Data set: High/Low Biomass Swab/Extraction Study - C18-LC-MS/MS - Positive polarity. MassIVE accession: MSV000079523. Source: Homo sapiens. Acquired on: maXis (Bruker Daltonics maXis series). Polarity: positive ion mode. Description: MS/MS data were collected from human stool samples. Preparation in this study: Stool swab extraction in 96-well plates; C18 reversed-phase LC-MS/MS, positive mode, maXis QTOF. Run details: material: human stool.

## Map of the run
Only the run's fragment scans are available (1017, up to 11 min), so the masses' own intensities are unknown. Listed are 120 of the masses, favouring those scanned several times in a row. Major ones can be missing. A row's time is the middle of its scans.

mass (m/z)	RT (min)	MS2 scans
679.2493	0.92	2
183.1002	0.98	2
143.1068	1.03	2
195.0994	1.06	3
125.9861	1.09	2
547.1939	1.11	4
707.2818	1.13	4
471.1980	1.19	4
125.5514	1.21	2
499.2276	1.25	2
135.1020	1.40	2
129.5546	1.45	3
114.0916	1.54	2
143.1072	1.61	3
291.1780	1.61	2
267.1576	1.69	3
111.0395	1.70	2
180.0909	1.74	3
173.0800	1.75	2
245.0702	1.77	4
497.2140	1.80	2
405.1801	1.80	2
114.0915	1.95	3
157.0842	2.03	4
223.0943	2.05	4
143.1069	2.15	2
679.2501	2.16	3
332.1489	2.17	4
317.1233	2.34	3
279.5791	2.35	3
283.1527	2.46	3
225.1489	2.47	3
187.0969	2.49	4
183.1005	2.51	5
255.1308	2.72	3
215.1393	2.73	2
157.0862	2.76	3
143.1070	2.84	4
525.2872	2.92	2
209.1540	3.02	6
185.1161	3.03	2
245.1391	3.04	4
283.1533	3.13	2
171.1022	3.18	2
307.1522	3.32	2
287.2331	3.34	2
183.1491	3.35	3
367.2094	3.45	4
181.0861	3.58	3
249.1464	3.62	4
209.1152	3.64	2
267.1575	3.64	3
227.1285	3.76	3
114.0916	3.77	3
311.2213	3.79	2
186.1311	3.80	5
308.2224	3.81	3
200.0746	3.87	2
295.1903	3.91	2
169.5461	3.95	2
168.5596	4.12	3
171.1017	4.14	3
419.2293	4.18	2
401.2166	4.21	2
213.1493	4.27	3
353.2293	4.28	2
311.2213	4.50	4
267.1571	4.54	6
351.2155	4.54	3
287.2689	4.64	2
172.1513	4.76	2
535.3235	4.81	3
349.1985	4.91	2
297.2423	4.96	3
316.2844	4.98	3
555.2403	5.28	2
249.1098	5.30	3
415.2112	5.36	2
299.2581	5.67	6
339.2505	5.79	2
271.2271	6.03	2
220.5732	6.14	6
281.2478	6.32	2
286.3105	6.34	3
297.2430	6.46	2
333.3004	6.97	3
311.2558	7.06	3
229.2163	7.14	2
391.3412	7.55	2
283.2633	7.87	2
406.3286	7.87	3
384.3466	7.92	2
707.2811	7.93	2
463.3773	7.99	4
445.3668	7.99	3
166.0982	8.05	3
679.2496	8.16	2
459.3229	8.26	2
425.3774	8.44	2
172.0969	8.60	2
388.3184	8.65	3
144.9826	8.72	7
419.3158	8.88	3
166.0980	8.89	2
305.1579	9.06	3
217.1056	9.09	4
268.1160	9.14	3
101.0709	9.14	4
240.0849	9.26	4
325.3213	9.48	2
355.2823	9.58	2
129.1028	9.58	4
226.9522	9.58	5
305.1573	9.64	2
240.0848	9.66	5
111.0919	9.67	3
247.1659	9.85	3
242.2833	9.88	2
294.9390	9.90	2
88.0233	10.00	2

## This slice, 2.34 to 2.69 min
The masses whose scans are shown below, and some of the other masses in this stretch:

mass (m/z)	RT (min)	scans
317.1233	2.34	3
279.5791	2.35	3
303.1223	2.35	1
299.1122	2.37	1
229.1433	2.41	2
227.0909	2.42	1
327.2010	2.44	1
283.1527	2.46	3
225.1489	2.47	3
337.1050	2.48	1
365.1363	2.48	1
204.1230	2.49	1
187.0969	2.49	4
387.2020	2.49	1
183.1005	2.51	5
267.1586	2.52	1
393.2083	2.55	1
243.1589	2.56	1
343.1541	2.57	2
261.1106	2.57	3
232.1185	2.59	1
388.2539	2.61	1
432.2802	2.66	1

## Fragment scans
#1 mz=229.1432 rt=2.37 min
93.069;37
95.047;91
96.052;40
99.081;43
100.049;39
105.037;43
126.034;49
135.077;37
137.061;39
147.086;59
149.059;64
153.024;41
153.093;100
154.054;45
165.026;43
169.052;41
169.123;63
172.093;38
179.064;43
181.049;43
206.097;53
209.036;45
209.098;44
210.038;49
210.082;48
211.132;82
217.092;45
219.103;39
Tentative composition C12H21O4+. Some main peaks are unassigned, so the spectrum may be mixed.

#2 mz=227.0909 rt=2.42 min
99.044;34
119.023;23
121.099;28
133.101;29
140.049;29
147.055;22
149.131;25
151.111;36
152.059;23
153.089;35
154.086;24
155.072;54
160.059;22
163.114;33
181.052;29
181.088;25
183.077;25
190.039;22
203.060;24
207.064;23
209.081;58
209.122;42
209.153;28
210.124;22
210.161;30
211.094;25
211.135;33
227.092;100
The ion is C11H15O5+. A better scan would help confirm this. Some main peaks are unassigned, so the spectrum may be mixed.

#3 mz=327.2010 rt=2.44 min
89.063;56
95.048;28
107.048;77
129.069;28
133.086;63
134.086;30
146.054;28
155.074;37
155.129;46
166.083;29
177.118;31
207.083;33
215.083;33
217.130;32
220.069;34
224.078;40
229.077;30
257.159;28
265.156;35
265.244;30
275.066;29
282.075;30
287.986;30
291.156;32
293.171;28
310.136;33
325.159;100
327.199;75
Tentative composition C14H31O8+. Some main peaks are unassigned, so the spectrum may be mixed.

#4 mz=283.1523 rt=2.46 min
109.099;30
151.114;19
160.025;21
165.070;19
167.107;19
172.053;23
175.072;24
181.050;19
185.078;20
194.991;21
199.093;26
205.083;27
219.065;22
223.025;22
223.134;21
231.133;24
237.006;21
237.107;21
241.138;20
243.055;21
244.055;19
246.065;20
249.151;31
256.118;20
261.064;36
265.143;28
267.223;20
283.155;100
Tentative composition C15H23O5+. A better scan would help confirm this. Some main peaks are unassigned, so the spectrum may be mixed.

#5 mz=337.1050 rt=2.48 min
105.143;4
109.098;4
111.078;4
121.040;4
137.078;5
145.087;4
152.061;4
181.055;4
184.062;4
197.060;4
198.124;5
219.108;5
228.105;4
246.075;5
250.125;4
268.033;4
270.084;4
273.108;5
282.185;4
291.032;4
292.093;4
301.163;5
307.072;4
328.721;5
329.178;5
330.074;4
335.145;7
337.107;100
Tentative composition C18H18NaO5+. This ion alone may not settle the call.

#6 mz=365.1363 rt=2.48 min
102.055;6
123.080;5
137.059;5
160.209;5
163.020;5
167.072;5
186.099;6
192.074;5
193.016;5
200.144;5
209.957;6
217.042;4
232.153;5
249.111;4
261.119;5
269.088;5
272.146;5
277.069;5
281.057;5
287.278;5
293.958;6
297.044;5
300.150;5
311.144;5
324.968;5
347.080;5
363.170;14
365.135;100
The ion is C20H22NaO5+. This ion alone may not settle the call.

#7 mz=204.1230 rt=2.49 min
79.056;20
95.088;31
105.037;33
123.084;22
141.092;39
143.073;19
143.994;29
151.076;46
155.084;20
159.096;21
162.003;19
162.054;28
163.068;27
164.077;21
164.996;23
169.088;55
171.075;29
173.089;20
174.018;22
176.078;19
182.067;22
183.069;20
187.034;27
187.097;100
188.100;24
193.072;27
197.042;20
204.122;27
The ion is C9H18NO4+. Some main peaks are unassigned, so the spectrum may be mixed.

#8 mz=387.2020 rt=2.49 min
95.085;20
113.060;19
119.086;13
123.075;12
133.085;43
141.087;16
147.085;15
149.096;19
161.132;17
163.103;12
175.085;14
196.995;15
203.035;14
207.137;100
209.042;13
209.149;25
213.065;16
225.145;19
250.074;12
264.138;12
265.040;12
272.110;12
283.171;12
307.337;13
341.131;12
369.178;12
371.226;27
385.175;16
Tentative composition C19H31O8+. Some main peaks are unassigned, so the spectrum may be mixed.

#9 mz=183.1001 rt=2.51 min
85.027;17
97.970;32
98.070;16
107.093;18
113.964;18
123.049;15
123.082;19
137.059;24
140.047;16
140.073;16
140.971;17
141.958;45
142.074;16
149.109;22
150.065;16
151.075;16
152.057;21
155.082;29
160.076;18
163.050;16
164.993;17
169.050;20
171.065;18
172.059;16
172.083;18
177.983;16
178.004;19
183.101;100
Tentative composition C10H15O3+. A better scan would help confirm this. Some main peaks are unassigned, so the spectrum may be mixed.

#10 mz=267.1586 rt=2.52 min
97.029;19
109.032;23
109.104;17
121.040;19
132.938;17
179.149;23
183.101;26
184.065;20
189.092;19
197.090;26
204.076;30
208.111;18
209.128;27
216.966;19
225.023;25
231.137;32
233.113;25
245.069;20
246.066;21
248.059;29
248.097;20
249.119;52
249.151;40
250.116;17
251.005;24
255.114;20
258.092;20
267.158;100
Tentative composition C15H23O4+. Some main peaks are unassigned, so the spectrum may be mixed.

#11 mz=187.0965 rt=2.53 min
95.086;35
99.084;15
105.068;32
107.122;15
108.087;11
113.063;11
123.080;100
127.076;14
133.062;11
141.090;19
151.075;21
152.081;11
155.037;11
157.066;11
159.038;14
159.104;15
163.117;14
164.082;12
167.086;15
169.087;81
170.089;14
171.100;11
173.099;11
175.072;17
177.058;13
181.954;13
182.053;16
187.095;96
C9H15O4+; most likely C9H14O4 as [M+H]+. No structure assigned.

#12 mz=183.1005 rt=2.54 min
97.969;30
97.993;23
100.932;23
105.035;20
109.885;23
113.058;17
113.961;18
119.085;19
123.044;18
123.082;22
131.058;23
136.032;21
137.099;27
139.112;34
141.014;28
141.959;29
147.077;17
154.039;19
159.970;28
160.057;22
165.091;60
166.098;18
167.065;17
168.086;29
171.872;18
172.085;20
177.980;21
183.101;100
Tentative composition C10H15O3+. A better scan would help confirm this. Some main peaks are unassigned, so the spectrum may be mixed.

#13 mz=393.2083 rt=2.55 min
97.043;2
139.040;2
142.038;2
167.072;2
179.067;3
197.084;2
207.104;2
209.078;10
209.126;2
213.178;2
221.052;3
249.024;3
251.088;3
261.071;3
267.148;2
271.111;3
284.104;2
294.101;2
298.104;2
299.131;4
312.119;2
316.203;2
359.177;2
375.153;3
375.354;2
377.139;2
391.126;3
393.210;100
Tentative composition C16H34NaO9+. This ion alone may not settle the call.

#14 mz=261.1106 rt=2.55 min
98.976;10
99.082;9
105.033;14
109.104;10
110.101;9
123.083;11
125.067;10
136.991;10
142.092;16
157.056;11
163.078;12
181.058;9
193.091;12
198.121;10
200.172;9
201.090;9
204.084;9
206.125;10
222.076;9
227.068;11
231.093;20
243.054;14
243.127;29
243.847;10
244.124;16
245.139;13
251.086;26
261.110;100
Tentative composition C13H18NaO4+. This ion alone may not settle the call. Some main peaks are unassigned, so the spectrum may be mixed.

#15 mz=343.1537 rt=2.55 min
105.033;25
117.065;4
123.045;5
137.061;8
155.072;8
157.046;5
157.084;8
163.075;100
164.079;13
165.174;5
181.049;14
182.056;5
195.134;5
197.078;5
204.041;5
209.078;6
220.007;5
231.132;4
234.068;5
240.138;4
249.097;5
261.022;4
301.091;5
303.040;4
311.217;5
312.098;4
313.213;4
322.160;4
[M+H]+ of C20H22O5; best candidate, uncertain: Di(propylene glycol) dibenzoate, CC(COCC(C)OC(=O)c1ccccc1)OC(=O)c1ccccc1. (p = 0.54).
Assigned peaks: 105.033: C7H5O+; 123.045: C7H7O2+; 137.061: C8H9O2+; 155.072: C8H11O3+; 163.075: C10H11O2+; 181.049: C9H9O4+
Chance of each structure for C20H22O5 [M+H]+: Di(propylene glycol) dibenzoate, CC(COCC(C)OC(=O)c1ccccc1)OC(=O)c1ccccc1 (0.54); 2-(2-benzoyloxypropoxy)propyl benzoate, CC(COC(=O)c1ccccc1)OCC(C)OC(=O)c1ccccc1 (0.07); 3-(3-benzoyloxypropoxy)propyl benzoate, O=C(OCCCOCCCOC(=O)c1ccccc1)c1ccccc1 (0.06); other (0.33)

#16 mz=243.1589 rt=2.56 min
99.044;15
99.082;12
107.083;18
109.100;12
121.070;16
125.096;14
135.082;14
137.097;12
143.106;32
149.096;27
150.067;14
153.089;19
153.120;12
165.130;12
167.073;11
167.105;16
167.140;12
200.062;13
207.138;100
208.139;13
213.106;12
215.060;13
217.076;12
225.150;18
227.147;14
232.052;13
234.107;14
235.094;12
Tentative composition C13H23O4+. Some main peaks are unassigned, so the spectrum may be mixed.

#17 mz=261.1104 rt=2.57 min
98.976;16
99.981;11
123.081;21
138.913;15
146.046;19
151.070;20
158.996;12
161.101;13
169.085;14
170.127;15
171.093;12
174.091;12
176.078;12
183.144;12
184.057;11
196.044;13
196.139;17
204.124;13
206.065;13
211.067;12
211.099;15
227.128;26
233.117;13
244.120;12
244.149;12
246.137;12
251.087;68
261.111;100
Tentative composition C13H18NaO4+. This ion alone may not settle the call. Some main peaks are unassigned, so the spectrum may be mixed.

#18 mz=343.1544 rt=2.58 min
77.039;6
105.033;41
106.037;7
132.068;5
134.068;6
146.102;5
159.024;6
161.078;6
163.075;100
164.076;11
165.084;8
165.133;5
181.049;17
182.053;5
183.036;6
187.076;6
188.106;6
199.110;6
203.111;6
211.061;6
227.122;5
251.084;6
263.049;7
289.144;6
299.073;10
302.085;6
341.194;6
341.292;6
[M+H]+ of C20H22O5; best candidate, uncertain: Di(propylene glycol) dibenzoate, CC(COCC(C)OC(=O)c1ccccc1)OC(=O)c1ccccc1. (p = 0.54). Class: Benzene and substituted derivatives.
Assigned peaks: 77.039: C6H5+; 105.033: C7H5O+; 163.075: C10H11O2+; 181.049: C9H9O4+; 187.076: C12H11O2+; 211.061: C10H11O5+; 289.144: C17H21O4+ loss of C3H2O
Chance of each structure for C20H22O5 [M+H]+: Di(propylene glycol) dibenzoate, CC(COCC(C)OC(=O)c1ccccc1)OC(=O)c1ccccc1 (0.54); 2-(2-benzoyloxypropoxy)propyl benzoate, CC(COC(=O)c1ccccc1)OCC(C)OC(=O)c1ccccc1 (0.09); 3-(3-benzoyloxypropoxy)propyl benzoate, O=C(OCCCOCCCOC(=O)c1ccccc1)c1ccccc1 (0.08); other (0.29)

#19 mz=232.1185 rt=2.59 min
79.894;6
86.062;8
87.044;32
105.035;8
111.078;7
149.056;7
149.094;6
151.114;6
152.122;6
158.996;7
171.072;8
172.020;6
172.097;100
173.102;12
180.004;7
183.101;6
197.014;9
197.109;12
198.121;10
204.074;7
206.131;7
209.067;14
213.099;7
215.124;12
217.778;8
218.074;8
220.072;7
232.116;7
Tentative composition C10H18NO5+. (p = 0.57).
Assigned peaks: 87.044: C4H7O2+; 172.097: C8H14NO3+ loss of C2H4O2; 232.116: precursor
Chance of each structure for C10H17NO5 [M+H]+: 2-[acetyl(2-acetyloxyethyl)amino]ethyl acetate, CC(=O)OCCN(CCOC(C)=O)C(C)=O (0.20); other (0.80)

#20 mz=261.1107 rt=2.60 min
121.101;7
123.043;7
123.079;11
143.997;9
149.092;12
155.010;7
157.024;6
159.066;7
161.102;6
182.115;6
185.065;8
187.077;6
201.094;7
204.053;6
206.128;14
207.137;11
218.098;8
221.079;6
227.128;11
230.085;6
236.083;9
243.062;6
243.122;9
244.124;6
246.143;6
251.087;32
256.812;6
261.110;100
Tentative composition C13H18NaO4+. This ion alone may not settle the call.

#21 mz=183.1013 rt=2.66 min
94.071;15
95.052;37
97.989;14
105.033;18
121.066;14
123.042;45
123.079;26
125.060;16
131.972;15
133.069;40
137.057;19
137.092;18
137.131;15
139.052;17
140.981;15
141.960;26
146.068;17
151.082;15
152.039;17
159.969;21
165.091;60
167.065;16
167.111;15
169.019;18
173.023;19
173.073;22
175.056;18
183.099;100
Neutral losses: H2O to 165.091, C2H4O2 to 123.079. No confident formula. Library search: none.

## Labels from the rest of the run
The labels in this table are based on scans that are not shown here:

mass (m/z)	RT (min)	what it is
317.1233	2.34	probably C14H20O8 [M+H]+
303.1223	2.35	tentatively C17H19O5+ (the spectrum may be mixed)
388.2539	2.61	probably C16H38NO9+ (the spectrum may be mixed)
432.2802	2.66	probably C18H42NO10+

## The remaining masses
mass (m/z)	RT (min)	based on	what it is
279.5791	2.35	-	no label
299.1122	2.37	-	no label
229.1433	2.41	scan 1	tentatively C12H21O4+ (the spectrum may be mixed)
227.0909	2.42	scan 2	probably C11H15O5+ (the spectrum may be mixed)
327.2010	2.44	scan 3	tentatively C14H31O8+ (the spectrum may be mixed)
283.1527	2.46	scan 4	tentatively C15H23O5+ (the spectrum may be mixed)
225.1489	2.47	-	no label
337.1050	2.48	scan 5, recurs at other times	tentatively C18H18NaO5+ (perhaps background, or a peak's tail)
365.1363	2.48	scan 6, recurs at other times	probably C20H22NaO5+ (perhaps background, or a peak's tail)
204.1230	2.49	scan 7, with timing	probably [M+NH4]+ of the molecule that gives 187.0969 (C9H14O4)
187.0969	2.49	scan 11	probably C9H14O4 [M+H]+
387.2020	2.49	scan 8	tentatively C19H31O8+ (the spectrum may be mixed)
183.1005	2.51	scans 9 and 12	tentatively C10H15O3+ (the spectrum may be mixed)
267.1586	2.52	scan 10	tentatively C15H23O4+ (the spectrum may be mixed)
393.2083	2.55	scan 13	tentatively C16H34NaO9+
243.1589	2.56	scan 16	tentatively C13H23O4+ (the spectrum may be mixed)
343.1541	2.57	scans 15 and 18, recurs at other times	tentatively Di(propylene glycol) dibenzoate, C20H22O5 [M+H]+, usually a lab contaminant (perhaps background, or a peak's tail)
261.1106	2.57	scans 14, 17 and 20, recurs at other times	tentatively C13H18NaO4+ (the spectrum may be mixed) (perhaps background, or a peak's tail)
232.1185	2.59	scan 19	tentatively C10H18NO5+

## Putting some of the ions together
- At 2.49 min, 2 masses probably come from one molecule, C9H14O4: 187.0969 [M+H]+ and 204.1230 [M+NH4]+.